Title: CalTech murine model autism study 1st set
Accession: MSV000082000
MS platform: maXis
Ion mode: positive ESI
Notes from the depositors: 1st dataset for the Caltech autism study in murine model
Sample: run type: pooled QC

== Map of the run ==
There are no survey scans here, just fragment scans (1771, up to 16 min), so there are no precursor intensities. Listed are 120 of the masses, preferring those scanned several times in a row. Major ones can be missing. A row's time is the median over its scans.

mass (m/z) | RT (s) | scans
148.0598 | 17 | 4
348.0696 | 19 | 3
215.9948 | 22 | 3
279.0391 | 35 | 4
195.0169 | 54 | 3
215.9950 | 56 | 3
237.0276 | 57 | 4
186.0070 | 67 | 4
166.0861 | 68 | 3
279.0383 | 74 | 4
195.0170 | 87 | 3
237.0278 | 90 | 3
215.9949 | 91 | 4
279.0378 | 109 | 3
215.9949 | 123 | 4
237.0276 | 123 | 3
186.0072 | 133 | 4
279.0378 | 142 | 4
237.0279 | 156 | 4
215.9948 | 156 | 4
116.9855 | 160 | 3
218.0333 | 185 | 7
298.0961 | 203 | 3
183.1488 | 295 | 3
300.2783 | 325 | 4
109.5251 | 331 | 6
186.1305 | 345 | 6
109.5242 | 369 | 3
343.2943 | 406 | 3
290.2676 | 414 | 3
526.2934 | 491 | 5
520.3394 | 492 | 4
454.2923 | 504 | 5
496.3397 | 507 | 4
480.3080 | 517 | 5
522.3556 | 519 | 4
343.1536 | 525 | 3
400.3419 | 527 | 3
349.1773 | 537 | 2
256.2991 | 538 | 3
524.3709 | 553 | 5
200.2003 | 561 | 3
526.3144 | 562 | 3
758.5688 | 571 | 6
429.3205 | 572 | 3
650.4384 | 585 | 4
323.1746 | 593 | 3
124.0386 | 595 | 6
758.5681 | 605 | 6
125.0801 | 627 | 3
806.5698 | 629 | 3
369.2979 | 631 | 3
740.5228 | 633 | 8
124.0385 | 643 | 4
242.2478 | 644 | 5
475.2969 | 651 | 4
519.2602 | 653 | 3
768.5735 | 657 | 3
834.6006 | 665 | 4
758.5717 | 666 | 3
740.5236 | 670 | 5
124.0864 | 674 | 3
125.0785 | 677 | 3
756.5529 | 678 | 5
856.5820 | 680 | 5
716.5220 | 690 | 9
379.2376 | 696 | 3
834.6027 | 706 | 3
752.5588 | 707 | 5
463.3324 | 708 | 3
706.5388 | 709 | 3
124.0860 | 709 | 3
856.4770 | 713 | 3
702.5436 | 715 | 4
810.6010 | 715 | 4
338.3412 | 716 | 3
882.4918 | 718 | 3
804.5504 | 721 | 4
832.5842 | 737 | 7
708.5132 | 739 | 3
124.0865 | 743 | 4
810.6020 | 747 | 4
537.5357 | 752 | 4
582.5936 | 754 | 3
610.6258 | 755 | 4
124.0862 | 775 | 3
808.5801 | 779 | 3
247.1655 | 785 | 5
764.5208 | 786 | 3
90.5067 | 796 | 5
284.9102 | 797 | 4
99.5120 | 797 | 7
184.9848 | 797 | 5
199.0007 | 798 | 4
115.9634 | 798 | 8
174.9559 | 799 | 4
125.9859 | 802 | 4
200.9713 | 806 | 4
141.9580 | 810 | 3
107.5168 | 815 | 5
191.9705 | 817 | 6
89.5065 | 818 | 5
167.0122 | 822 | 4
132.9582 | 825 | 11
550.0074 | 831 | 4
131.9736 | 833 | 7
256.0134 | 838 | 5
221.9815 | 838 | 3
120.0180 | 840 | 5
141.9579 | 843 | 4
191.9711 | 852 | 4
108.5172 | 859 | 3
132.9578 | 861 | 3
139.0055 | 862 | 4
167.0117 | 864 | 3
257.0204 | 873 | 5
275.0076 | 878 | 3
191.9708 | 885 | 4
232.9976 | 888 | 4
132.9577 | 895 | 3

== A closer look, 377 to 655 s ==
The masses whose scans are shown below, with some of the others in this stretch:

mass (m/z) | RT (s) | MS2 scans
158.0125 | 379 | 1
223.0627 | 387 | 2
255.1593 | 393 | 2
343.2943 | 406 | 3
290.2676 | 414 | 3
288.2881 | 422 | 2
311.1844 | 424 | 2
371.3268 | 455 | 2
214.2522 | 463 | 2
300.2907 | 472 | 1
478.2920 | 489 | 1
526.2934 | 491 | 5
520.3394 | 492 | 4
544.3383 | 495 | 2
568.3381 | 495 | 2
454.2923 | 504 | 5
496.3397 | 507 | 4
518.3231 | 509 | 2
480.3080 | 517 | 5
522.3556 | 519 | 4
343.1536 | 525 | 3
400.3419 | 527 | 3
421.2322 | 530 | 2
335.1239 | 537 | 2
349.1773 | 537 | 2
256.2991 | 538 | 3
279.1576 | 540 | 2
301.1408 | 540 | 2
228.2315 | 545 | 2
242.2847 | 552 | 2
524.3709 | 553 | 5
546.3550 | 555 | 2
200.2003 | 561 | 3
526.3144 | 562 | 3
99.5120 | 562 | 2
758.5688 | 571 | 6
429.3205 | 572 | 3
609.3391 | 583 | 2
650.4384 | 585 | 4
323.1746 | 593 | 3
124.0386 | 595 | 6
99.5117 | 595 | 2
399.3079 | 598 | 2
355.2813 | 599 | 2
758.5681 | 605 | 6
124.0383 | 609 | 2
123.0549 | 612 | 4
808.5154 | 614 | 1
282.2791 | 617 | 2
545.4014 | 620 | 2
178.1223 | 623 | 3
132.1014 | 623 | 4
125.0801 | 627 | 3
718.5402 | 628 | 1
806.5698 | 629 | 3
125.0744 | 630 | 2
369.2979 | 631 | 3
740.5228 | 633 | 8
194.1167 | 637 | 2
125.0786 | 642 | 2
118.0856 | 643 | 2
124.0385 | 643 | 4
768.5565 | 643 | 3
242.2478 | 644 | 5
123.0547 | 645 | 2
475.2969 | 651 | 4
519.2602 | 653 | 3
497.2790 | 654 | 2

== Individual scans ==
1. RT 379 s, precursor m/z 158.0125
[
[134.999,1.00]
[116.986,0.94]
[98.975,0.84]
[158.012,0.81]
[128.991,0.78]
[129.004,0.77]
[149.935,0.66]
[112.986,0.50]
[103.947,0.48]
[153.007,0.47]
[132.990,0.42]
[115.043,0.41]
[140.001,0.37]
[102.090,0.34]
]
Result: Mass differences fit H2O to 140.001.

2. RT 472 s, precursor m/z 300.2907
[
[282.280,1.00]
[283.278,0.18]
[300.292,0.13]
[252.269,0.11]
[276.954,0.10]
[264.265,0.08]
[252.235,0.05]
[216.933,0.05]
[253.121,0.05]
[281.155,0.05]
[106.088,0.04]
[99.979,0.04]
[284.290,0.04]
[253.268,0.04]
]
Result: Ion C18H38NO2+, likely [M+H]+ of C18H37NO2; structure open.
Fragment ions: 252.269 C17H34N+ (CH4O2 lost); 282.280 C18H36NO+ (H2O lost); 300.292 C18H38NO2+ (precursor)

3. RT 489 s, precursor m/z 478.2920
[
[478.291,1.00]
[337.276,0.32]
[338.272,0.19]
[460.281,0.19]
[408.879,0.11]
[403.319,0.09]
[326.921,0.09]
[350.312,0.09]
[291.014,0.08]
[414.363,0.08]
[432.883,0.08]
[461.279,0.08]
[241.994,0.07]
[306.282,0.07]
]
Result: Ion formula probably C23H45NO7P+.

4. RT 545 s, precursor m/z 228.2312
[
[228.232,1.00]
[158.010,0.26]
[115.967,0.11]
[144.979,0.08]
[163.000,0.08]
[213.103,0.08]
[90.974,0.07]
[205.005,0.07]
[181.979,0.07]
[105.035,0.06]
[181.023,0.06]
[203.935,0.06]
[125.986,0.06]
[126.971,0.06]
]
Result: Not annotated.

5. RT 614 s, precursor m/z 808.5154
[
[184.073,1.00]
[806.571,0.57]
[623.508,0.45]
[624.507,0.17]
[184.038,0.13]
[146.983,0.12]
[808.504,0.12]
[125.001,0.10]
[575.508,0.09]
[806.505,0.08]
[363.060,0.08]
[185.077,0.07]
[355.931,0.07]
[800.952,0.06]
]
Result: Ion C44H75NO10P+, likely [M+H]+ of C44H74NO10P; structure open.
Fragment ions: 146.983 C4H4O4P+; 184.038 C11H6NO2+; 184.073 C5H15NO4P+; 363.060 C17H16O7P+; 808.504 C44H75NO10P+ (precursor)

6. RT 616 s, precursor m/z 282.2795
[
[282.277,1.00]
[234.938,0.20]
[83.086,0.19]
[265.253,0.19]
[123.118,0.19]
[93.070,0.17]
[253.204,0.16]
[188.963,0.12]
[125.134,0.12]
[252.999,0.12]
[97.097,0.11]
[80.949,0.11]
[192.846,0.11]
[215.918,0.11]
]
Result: Ion formula probably C18H36NO+.

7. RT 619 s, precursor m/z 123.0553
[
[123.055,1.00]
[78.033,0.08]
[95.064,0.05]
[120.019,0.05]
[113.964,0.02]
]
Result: Ion C6H7N2O+, likely [M+H]+ of C6H6N2O; structure open.

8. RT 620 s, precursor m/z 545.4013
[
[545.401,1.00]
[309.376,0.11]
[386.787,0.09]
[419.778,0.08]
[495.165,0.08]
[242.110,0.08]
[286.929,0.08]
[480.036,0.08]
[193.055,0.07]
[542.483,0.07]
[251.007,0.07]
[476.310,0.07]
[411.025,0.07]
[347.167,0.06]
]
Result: Ion formula probably C28H58NaO8+. This ion alone may not settle the call.

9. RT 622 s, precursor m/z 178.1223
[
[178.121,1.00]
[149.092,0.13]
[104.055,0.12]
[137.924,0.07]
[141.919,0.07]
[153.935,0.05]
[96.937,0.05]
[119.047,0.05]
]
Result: Ion formula probably C11H16NO+.

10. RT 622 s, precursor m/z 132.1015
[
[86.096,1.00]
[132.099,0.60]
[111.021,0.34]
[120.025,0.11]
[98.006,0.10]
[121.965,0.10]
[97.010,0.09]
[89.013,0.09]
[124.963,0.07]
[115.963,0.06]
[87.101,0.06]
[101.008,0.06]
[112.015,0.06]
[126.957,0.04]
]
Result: Mass differences fit CH2O2 to 86.096.

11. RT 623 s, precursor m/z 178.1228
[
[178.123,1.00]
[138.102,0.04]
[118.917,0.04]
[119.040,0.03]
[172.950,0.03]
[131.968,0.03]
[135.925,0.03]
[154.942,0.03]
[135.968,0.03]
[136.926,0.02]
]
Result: Ion formula probably C11H16NO+.

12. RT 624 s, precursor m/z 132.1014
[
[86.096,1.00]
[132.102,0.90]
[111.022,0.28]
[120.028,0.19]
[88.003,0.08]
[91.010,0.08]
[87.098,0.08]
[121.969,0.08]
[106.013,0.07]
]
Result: Tentatively Leucine, CC(C)CC(N)C(=O)O or a related isomer (C6H13NO2, [M+H]+). A better scan would help confirm this.
Fragment ions: 86.096 C5H12N+ (CH2O2 lost); 132.102 C6H14NO2+ (precursor)

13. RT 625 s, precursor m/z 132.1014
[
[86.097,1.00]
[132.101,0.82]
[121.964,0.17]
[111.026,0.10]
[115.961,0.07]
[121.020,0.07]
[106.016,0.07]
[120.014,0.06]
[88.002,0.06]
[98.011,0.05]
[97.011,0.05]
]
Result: Tentatively Leucine, CC(C)CC(N)C(=O)O or a related isomer (C6H13NO2, [M+H]+). Class: Carboxylic acids and derivatives. A better scan would help confirm this.
Fragment ions: 86.097 C5H12N+ (CH2O2 lost); 132.101 C6H14NO2+ (precursor)

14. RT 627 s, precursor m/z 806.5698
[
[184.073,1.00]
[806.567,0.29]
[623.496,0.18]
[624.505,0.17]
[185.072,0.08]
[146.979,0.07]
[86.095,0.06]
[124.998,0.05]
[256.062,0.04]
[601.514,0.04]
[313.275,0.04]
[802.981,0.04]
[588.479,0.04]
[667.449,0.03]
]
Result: Ion C46H81NO8P+, likely [M+H]+ of C46H80NO8P; structure open.
Fragment ions: 86.095 C5H12N+; 184.073 C5H15NO4P+; 601.514 C39H69O4+; 806.567 C46H81NO8P+ (precursor)

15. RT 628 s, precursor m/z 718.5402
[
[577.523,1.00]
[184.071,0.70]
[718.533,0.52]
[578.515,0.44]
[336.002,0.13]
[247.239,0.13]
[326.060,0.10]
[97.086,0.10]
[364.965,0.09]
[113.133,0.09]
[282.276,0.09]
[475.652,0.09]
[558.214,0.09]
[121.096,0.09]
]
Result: Composition C39H77NO8P+; not identified further.
Fragment ions: 113.133 C8H17+; 247.239 C18H31+; 282.276 C18H36NO+; 578.515 C36H68NO4+ (C3H9O4P lost); 718.533 C39H77NO8P+ (precursor)

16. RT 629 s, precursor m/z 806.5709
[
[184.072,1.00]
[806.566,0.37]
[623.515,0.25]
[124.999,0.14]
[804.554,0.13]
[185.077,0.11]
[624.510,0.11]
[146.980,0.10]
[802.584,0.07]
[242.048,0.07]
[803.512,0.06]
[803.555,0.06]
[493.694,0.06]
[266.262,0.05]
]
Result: Ion C46H81NO8P+, likely [M+H]+ of C46H80NO8P; structure open.
Fragment ions: 124.999 C2H6O4P+; 184.072 C5H15NO4P+; 806.566 C46H81NO8P+ (precursor)

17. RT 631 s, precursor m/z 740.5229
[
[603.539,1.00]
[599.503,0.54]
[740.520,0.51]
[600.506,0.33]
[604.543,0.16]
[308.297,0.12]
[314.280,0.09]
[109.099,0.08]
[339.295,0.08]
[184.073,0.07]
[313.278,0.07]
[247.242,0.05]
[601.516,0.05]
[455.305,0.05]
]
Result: Ion formula probably C41H75NO8P+.

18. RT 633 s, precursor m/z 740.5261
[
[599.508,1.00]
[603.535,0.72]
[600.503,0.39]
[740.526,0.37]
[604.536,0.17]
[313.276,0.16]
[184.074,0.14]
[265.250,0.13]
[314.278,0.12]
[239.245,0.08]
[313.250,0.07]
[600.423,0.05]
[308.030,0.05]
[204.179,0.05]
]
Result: Composition C41H75NO8P+; not identified further. Class: Glycerophospholipids.
Fragment ions: 265.250 C18H33O+; 313.250 C22H33O+; 313.276 C22H35N+•; 603.535 C39H71O4+ (C2H4NO4P lost); 740.526 C41H75NO8P+ (precursor)

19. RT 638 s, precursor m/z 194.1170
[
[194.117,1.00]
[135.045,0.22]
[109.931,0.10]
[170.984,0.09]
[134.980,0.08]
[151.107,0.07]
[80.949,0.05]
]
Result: Ion formula probably C11H16NO2+.

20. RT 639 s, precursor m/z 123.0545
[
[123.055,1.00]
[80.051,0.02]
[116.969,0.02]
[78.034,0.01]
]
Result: Composition C6H7N2O+; not identified further. A better scan would help confirm this.

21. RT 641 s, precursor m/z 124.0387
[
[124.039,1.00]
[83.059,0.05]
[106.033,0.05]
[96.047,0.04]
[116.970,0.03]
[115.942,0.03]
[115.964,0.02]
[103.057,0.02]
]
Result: Ion formula probably C6H6NO2+.

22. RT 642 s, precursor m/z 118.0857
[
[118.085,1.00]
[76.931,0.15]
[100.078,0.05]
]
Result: Ion formula probably C5H12NO2+. A better scan would help confirm this.

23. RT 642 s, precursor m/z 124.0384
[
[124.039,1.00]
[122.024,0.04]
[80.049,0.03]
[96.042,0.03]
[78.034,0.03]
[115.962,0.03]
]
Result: Composition C6H6NO2+; not identified further.

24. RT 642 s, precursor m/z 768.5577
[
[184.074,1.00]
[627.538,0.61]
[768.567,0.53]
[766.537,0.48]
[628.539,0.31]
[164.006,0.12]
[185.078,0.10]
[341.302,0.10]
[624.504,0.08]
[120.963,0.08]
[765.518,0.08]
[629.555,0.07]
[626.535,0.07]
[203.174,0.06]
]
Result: Mass differences fit C2H8NO4P to 627.538.

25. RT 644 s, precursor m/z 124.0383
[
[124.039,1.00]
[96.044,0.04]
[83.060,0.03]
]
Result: Ion C6H6NO2+, likely [M+H]+ of C6H5NO2; structure open. A better scan would help confirm this.
Ranked candidates for C6H5NO2 [M+H]+: 0.49 nicotinic acid, O=C(O)c1cccnc1; 0.08 Isonicotinic acid, O=C(O)c1ccncc1; 0.04 Picolinic acid, O=C(O)c1ccccn1; 0.39 none of these
Fragment ions: 96.044 C5H6NO+ (CO lost); 124.039 C6H6NO2+ (precursor)

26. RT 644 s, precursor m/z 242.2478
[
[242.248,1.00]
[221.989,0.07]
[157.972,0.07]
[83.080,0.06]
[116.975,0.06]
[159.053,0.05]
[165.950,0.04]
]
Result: Ion formula probably C15H32NO+. A better scan would help confirm this.

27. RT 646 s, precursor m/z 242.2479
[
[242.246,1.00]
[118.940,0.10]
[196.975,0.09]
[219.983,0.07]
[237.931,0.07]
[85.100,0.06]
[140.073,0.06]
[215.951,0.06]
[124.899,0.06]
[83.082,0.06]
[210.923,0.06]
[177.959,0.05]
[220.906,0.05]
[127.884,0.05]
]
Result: Ion formula probably C15H32NO+. A better scan would help confirm this.

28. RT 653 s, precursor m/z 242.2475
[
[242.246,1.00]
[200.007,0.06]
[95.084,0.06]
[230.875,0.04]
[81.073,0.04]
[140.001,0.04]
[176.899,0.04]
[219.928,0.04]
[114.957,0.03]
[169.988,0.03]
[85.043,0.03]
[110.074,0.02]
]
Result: Ion formula probably C15H32NO+. A better scan would help confirm this.

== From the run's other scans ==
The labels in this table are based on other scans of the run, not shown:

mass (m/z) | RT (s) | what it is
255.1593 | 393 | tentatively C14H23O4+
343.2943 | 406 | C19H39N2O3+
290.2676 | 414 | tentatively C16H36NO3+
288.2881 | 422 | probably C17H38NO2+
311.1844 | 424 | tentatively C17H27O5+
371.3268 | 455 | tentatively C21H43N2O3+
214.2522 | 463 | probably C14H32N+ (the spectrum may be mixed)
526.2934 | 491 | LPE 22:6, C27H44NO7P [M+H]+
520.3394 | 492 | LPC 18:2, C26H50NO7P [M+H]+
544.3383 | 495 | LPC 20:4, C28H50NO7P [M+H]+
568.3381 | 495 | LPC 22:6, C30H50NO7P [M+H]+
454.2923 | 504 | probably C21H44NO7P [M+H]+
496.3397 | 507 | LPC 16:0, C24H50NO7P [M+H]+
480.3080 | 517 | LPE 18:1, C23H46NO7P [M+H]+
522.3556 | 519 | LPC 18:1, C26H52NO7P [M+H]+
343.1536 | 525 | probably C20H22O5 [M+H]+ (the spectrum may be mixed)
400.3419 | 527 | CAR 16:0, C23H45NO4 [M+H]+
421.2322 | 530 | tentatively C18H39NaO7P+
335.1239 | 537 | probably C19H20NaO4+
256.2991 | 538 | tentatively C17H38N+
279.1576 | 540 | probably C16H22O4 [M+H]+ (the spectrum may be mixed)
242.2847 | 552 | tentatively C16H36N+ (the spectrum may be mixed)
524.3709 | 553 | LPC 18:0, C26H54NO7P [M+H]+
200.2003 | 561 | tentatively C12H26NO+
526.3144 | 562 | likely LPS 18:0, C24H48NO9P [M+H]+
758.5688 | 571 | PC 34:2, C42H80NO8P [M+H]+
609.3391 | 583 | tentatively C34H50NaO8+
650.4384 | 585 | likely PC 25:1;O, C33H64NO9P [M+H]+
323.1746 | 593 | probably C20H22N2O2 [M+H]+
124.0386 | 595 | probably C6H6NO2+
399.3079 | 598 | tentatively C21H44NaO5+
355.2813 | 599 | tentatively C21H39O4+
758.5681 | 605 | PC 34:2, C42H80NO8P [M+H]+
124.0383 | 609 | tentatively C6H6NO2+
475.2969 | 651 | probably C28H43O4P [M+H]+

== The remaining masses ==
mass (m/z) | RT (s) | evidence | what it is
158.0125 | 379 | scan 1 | unassigned
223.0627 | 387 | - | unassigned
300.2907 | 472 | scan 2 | probably C18H37NO2 [M+H]+
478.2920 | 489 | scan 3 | tentatively C23H45NO7P+
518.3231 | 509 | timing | probably [M+Na]+ of the molecule that gives 496.3397 (LPC 16:0)
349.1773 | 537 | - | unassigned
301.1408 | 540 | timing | probably [M+Na]+ of the molecule that gives 279.1576 (C16H22O4)
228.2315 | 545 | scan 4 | unassigned
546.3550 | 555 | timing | probably [M+Na]+ of the molecule that gives 524.3709 (LPC 18:0)
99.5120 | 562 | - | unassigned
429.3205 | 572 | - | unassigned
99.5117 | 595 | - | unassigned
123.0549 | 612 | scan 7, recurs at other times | probably C6H6N2O [M+H]+ (perhaps background, or a peak's tail)
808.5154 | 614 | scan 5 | probably C44H74NO10P [M+H]+
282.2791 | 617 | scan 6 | tentatively C18H36NO+
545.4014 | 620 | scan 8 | tentatively C28H58NaO8+
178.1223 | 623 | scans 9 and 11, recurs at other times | tentatively C11H16NO+ (perhaps background, or a peak's tail)
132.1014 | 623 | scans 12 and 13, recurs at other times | tentatively Leucine or an isomer, C6H13NO2 [M+H]+ (perhaps background, or a peak's tail)
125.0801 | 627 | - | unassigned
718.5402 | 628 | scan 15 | C39H77NO8P+
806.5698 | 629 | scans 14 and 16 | probably C46H80NO8P [M+H]+
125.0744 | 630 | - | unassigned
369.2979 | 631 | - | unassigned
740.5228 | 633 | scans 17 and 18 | tentatively C41H75NO8P+
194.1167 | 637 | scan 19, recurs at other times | tentatively C11H16NO2+ (perhaps background, or a peak's tail)
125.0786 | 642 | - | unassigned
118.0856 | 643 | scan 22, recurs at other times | tentatively C5H12NO2+ (perhaps background, or a peak's tail)
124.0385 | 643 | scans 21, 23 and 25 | probably C6H5NO2 [M+H]+
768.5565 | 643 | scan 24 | unassigned
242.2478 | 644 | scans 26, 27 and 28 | tentatively C15H32NO+
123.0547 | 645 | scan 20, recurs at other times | probably C6H7N2O+ (perhaps background, or a peak's tail)
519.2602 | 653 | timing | probably [M+2Na-H]+ of the molecule that gives 475.2969 (C28H43O4P)
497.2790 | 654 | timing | probably [M+Na]+ of the molecule that gives 475.2969 (C28H43O4P)

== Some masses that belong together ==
- At 507 s, 2 masses probably come from one molecule, LPC 16:0 (C24H50NO7P): 496.3397 [M+H]+ and 518.3231 [M+Na]+.
- At 540 s, 2 masses probably come from one molecule, C16H22O4: 279.1576 [M+H]+ and 301.1408 [M+Na]+.
- At 553 s, 2 masses probably come from one molecule, LPC 18:0 (C26H54NO7P): 524.3709 [M+H]+ and 546.3550 [M+Na]+.
- At 651 s, 3 masses probably come from one molecule, C28H43O4P: 475.2969 [M+H]+, 497.2790 [M+Na]+ and 519.2602 [M+2Na-H]+.